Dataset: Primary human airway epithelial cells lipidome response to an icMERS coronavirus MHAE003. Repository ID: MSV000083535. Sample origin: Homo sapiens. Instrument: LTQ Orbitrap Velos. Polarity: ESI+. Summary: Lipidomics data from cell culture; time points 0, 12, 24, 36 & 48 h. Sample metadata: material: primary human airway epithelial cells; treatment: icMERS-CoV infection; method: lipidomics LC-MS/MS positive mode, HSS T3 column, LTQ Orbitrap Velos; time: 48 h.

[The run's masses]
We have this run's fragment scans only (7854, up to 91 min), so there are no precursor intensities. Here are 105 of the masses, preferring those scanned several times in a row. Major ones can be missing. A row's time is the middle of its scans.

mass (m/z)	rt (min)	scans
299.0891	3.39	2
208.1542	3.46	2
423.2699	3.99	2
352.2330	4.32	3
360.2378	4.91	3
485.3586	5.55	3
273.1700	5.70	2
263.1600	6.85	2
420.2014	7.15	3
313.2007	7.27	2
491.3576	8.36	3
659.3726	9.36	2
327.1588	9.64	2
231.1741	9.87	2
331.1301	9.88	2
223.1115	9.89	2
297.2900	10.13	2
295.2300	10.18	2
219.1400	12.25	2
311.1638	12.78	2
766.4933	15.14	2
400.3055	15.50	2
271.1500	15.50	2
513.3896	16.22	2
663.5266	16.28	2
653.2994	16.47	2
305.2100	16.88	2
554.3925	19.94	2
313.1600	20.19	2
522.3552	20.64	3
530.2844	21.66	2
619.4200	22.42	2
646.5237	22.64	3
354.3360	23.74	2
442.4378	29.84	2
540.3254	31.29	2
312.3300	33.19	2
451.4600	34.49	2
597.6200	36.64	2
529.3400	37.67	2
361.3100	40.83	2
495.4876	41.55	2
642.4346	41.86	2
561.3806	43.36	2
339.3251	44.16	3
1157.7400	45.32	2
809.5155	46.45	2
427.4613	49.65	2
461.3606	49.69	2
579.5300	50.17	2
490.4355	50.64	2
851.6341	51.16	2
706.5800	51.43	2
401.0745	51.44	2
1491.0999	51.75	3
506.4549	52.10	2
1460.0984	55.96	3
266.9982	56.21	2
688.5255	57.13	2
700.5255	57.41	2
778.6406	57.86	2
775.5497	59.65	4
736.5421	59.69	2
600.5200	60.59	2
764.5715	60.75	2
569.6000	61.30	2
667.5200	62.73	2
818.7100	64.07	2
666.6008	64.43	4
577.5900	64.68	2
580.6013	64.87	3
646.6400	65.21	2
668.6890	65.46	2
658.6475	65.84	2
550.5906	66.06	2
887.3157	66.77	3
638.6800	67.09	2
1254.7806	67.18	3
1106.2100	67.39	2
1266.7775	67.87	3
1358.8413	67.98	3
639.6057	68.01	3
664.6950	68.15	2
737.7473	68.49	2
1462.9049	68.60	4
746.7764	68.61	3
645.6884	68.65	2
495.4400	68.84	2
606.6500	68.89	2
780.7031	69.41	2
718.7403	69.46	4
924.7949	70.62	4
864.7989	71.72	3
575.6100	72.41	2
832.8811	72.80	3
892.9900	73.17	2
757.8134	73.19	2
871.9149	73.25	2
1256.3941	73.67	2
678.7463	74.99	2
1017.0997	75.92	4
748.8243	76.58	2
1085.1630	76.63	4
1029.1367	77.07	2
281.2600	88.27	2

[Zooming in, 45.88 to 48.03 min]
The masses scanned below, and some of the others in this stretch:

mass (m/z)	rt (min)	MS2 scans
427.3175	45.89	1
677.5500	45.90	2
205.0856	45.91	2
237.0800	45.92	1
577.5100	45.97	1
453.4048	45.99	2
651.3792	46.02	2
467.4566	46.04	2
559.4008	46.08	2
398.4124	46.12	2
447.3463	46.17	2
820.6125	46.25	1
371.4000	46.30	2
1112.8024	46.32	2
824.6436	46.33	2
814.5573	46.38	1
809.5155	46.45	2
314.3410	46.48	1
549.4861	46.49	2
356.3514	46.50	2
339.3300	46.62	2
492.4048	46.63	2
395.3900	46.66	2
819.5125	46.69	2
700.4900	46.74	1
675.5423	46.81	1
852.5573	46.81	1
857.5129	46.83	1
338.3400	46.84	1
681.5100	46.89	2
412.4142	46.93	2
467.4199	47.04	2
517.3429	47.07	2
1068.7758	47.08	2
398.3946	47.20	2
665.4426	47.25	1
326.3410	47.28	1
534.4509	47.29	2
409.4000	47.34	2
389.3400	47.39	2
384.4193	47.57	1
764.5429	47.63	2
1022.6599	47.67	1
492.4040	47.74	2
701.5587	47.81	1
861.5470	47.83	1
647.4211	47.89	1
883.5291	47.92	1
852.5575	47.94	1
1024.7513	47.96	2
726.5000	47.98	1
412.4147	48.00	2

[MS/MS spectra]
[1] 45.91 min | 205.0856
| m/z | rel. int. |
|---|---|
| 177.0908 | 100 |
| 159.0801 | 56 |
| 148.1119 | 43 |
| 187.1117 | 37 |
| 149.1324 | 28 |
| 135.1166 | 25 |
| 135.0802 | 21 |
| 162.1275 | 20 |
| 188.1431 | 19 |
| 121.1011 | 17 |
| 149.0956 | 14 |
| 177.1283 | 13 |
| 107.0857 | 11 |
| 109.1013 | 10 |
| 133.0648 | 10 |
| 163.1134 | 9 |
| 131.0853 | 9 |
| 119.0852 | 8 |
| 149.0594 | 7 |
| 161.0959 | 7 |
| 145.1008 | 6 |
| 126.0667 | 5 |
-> Tentative composition C12H13O3+. Confidence 0.82.
Assigned peaks:
  107.0857 C8H11+
  119.0852 C9H11+
  121.1011 C9H13+
  131.0853 C10H11+
  133.0648 C9H9O+
  135.0802 C9H11O+
  149.0594 C9H9O2+
  149.0956 C10H13O+
  159.0801 C11H11O+
  161.0959 C11H13O+
  177.0908 C11H13O2+

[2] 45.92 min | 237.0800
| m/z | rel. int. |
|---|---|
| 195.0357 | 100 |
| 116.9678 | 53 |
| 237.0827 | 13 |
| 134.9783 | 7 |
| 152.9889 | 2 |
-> Likely inorganic or metal-containing ion. Confidence 0.93.

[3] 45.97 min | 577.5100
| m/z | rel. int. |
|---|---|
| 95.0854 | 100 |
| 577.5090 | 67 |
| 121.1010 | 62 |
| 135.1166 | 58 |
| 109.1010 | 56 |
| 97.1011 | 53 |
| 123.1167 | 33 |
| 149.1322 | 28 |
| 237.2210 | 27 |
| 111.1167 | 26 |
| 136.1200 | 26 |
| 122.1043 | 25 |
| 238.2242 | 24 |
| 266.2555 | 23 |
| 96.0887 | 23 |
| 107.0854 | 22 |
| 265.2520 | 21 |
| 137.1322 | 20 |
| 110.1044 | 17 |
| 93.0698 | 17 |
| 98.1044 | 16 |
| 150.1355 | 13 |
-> Small ions: 149.1322 C11H17+, 137.1322 C10H17+, 135.1166 C10H15+, 123.1167 C9H15+, 121.1010 C9H13+, 111.1167 C8H15+, 109.1010 C8H13+, 107.0854 C8H11+, 97.1011 C7H13+, 95.0854 C7H11+, 93.0698 C7H9+. Formula candidates: C37H70O2P+, score 0.77. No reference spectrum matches.

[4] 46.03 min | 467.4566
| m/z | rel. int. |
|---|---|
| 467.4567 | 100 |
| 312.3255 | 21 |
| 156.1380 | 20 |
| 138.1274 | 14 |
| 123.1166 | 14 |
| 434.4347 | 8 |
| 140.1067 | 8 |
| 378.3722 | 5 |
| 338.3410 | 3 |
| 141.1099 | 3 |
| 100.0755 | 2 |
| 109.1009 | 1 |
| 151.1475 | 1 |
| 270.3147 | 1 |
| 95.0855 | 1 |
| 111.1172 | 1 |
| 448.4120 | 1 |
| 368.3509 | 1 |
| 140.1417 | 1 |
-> Ion C29H59N2O2+, likely [M+H]+ of C29H58N2O2; structure open. Confidence 0.88.
Ranked candidates for C29H58N2O2 [M+H]+:
  0.20 CCCCCCCCCCCCCCCCCCCC(=O)NC1CC(C)(C)N(O)C(C)(C)C1 (in silico)
  0.80 other
Assigned peaks:
  100.0755 C5H10NO+
  109.1009 C8H13+
  123.1166 C9H15+
  138.1274 C9H16N+
  140.1067 C8H14NO+
  151.1475 C11H19+
  156.1380 C9H18NO+
  312.3255 C20H42NO+
  338.3410 C22H44NO+
  378.3722 C25H48NO+
  467.4567 C29H59N2O2+ precursor

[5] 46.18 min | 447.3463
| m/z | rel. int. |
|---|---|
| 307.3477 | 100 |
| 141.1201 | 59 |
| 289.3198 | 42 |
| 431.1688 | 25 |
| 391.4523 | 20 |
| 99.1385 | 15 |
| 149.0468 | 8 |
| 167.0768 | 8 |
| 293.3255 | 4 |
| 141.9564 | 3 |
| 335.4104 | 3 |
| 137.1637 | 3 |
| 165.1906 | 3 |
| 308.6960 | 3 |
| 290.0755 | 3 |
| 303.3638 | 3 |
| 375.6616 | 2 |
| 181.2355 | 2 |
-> Tentative composition C28H47O4+. A better scan would help confirm this. Some main peaks are unassigned, so the spectrum may be mixed.

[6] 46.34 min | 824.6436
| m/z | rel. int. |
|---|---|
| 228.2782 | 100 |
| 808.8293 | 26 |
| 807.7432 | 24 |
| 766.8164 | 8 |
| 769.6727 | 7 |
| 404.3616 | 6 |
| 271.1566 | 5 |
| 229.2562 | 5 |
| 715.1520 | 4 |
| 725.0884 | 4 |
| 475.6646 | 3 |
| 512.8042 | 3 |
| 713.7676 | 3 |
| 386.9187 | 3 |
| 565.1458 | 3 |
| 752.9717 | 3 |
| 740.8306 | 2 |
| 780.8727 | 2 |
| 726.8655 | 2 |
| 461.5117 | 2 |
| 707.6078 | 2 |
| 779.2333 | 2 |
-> Tentative composition C44H90NO12+. A better scan would help confirm this. Some main peaks are unassigned, so the spectrum may be mixed.

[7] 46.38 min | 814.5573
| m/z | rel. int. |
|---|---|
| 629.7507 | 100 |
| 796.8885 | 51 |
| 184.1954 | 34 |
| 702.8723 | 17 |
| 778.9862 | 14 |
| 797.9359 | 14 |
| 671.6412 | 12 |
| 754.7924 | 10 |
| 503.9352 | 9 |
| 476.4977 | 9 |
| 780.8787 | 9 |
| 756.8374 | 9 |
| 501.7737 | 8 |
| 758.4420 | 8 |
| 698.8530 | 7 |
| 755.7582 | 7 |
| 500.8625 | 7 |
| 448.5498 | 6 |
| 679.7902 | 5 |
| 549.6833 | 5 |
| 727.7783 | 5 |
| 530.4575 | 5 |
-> Tentative composition C44H81NO10P+. A better scan would help confirm this. Some main peaks are unassigned, so the spectrum may be mixed.

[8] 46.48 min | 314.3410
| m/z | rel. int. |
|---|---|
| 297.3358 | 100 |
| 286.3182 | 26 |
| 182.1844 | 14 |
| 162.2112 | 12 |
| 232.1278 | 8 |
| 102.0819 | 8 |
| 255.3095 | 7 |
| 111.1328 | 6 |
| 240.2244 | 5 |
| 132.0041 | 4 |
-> Tentative composition C20H44NO+. A better scan would help confirm this. Some main peaks are unassigned, so the spectrum may be mixed.

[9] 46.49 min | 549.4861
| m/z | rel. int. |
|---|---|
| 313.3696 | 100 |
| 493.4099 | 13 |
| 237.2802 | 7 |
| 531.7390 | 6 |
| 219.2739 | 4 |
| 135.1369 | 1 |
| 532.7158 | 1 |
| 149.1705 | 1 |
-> Ion formula C35H65O4+; adduct and structure open. A better scan would help confirm this.

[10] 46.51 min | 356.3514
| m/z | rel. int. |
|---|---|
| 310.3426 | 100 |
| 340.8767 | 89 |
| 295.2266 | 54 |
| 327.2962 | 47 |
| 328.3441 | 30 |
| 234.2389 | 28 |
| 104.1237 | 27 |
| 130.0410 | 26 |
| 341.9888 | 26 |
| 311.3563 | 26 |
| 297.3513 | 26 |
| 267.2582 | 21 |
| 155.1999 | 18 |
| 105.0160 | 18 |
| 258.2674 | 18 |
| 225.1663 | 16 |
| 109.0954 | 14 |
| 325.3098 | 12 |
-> Tentative composition C22H46NO2+. Some main peaks are unassigned, so the spectrum may be mixed.

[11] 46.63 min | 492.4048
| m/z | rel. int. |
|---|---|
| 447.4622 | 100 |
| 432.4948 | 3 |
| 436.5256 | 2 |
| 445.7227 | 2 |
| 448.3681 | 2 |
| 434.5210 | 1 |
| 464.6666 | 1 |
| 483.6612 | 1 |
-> Tentative composition C30H54NO4+. A better scan would help confirm this. Some main peaks are unassigned, so the spectrum may be mixed.

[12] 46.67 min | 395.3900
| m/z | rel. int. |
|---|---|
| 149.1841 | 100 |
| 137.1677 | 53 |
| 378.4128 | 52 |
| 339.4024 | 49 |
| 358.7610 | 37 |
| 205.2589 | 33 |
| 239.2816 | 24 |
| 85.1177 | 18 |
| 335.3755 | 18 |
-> Ion formula C26H51O2+; adduct and structure open. A better scan would help confirm this. Some main peaks are unassigned, so the spectrum may be mixed.

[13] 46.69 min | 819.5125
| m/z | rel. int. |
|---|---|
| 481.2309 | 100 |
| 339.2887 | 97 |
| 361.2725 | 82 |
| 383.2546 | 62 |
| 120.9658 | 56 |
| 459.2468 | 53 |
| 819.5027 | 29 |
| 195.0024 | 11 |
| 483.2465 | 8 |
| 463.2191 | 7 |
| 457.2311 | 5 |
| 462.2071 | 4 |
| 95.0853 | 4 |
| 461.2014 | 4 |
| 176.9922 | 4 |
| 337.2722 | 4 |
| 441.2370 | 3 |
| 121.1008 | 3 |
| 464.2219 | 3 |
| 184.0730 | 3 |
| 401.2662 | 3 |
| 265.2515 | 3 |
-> Ion C44H77NaO10P+, likely [M+Na]+ of C44H77O10P; structure open. Confidence 0.72.
Assigned peaks:
  95.0853 C7H11+
  195.0024 C3H9NaO6P+
  339.2887 C21H39O3+
  457.2311 C21H39NaO7P+
  459.2468 C21H41NaO7P+
  463.2191 C23H37NaO6P+
  481.2309 C23H39NaO7P+
  483.2465 C23H41NaO7P+

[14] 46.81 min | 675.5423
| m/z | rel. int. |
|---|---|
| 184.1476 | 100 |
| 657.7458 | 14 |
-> Tentative composition C37H76N2O6P+. A better scan would help confirm this.

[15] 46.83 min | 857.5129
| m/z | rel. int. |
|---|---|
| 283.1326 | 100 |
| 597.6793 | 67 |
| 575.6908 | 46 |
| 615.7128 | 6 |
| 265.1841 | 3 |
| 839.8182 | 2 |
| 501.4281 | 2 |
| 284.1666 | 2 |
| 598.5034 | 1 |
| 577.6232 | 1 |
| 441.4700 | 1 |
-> Tentative composition C43H79NaO13P+. A better scan would help confirm this. Some main peaks are unassigned, so the spectrum may be mixed.

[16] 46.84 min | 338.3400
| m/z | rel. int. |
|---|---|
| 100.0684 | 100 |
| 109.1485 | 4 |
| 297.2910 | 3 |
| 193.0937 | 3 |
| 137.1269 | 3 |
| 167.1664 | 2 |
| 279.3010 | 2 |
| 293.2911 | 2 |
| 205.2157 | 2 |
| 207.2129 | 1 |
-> Tentative composition C22H44NO+. Some main peaks are unassigned, so the spectrum may be mixed.

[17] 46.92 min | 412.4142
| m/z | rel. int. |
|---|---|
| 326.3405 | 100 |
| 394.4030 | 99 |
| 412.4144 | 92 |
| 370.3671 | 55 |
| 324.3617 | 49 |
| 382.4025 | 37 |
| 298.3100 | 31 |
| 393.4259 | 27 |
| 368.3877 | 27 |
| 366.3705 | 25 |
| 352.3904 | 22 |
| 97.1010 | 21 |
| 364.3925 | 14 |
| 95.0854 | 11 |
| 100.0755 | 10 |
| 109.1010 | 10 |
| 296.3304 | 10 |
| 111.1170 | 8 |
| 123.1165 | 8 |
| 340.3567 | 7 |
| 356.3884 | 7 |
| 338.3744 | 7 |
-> Ion C26H54NO2+, likely [M+H]+ of C26H53NO2; structure open. Confidence 0.82.
Assigned peaks:
  95.0854 C7H11+
  97.1010 C7H13+
  100.0755 C5H10NO+
  109.1010 C8H13+
  111.1170 C8H15+
  123.1165 C9H15+
  296.3304 C20H42N+
  298.3100 C19H40NO+
  324.3617 C22H46N+
  326.3405 C21H44NO+
  340.3567 C22H46NO+
  356.3884 C23H50NO+
  364.3925 C25H50N+
  366.3705 C24H48NO+
  368.3877 C24H50NO+
  370.3671 C23H48NO2+
  382.4025 C25H52NO+
  394.4030 C26H52NO+
  412.4144 C26H54NO2+ precursor

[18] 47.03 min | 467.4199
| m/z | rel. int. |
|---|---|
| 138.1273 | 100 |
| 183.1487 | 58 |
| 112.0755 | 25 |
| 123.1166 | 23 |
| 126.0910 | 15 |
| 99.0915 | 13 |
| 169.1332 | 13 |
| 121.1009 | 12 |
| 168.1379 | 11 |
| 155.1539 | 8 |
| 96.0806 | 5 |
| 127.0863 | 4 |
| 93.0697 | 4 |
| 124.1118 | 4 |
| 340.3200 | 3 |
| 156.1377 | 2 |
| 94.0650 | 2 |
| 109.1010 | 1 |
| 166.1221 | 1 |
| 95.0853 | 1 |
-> Ion formula C28H55N2O3+; adduct and structure open. Confidence 0.95.
Assigned peaks:
  96.0806 C6H10N+
  99.0915 C5H11N2+
  112.0755 C6H10NO+
  121.1009 C9H13+
  123.1166 C9H15+
  126.0910 C7H12NO+
  127.0863 C6H11N2O+
  138.1273 C9H16N+
  155.1539 C9H19N2+
  168.1379 C10H18NO+
  169.1332 C9H17N2O+
  183.1487 C10H19N2O+

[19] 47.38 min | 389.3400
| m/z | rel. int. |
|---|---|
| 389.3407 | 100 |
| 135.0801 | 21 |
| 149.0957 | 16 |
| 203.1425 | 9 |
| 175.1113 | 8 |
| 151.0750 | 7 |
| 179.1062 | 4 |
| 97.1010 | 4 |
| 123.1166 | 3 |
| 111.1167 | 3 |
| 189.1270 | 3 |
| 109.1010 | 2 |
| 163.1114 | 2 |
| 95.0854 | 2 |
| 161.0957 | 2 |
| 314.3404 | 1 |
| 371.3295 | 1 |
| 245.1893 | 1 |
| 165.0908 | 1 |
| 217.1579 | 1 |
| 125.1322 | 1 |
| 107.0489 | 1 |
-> Tentative composition C26H45O2+. Confidence 0.77.
Assigned peaks:
  95.0854 C7H11+
  97.1010 C7H13+
  107.0489 C7H7O+
  109.1010 C8H13+
  111.1167 C8H15+
  123.1166 C9H15+
  125.1322 C9H17+
  135.0801 C9H11O+
  149.0957 C10H13O+
  151.0750 C9H11O2+
  161.0957 C11H13O+
  163.1114 C11H15O+
  165.0908 C10H13O2+
  175.1113 C12H15O+
  179.1062 C11H15O2+
  189.1270 C13H17O+
  203.1425 C14H19O+
  217.1579 C15H21O+
  245.1893 C17H25O+
  371.3295 C26H43O+
  389.3407 C26H45O2+ precursor

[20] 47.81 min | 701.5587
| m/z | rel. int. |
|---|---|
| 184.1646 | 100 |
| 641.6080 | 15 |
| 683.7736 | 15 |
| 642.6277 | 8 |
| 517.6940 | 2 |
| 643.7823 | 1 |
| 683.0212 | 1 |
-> Tentative composition C39H78N2O6P+. Some main peaks are unassigned, so the spectrum may be mixed.

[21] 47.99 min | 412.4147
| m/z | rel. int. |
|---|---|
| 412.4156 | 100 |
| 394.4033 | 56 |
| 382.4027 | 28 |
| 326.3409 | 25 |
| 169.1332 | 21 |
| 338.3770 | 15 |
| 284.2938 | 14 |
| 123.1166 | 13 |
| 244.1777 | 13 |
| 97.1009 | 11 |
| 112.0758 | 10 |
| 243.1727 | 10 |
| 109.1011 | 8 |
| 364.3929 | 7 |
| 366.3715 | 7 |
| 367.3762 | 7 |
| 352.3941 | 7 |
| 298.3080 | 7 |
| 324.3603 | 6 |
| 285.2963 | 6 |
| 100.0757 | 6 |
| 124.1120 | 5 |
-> Ion C26H54NO2+, likely [M+H]+ of C26H53NO2; structure open. Confidence 0.84.
Assigned peaks:
  97.1009 C7H13+
  100.0757 C5H10NO+
  109.1011 C8H13+
  112.0758 C6H10NO+
  123.1166 C9H15+
  124.1120 C8H14N+
  284.2938 C18H38NO+
  298.3080 C19H40NO+
  324.3603 C22H46N+
  326.3409 C21H44NO+
  338.3770 C23H48N+
  352.3941 C24H50N+
  364.3929 C25H50N+
  366.3715 C24H48NO+
  382.4027 C25H52NO+
  394.4033 C26H52NO+
  412.4156 C26H54NO2+ precursor

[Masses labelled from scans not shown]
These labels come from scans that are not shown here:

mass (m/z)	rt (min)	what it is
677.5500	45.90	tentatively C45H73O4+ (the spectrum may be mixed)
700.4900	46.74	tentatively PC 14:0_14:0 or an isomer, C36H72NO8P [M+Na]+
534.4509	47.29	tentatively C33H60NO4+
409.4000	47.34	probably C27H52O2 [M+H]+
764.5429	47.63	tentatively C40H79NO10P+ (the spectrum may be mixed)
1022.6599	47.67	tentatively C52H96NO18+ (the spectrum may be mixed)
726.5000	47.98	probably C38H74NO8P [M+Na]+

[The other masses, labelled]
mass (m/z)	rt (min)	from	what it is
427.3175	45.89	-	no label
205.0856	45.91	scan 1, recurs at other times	tentatively C12H13O3+ (perhaps background, or a peak's tail)
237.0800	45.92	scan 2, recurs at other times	probably an inorganic or metal-containing ion (perhaps background, or a peak's tail)
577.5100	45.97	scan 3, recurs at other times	no label (perhaps background, or a peak's tail)
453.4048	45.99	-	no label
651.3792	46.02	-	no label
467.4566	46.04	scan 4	probably C29H58N2O2 [M+H]+
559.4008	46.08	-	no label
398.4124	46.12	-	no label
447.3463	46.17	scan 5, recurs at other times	tentatively C28H47O4+ (the spectrum may be mixed) (perhaps background, or a peak's tail)
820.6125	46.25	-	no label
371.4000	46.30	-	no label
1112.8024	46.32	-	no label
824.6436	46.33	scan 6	tentatively C44H90NO12+ (the spectrum may be mixed)
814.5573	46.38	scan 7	tentatively C44H81NO10P+ (the spectrum may be mixed)
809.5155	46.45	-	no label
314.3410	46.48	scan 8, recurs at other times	tentatively C20H44NO+ (the spectrum may be mixed) (perhaps background, or a peak's tail)
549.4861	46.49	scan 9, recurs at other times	probably C35H65O4+ (perhaps background, or a peak's tail)
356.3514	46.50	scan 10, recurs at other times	tentatively C22H46NO2+ (the spectrum may be mixed) (perhaps background, or a peak's tail)
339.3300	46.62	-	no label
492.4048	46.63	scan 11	tentatively C30H54NO4+ (the spectrum may be mixed)
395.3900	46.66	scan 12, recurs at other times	probably C26H51O2+ (the spectrum may be mixed) (perhaps background, or a peak's tail)
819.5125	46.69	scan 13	probably C44H77O10P [M+Na]+
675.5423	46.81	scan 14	tentatively C37H76N2O6P+
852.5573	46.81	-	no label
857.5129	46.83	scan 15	tentatively C43H79NaO13P+ (the spectrum may be mixed)
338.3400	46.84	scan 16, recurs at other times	tentatively C22H44NO+ (the spectrum may be mixed) (perhaps background, or a peak's tail)
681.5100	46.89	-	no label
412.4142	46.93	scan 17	probably C26H53NO2 [M+H]+
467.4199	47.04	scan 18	C28H55N2O3+
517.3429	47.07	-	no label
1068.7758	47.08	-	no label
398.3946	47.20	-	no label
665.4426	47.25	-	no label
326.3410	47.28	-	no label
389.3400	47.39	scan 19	tentatively C26H45O2+
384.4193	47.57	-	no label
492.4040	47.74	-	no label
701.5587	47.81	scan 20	tentatively C39H78N2O6P+ (the spectrum may be mixed)
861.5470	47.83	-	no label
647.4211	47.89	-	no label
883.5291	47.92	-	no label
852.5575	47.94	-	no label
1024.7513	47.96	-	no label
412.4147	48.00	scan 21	probably C26H53NO2 [M+H]+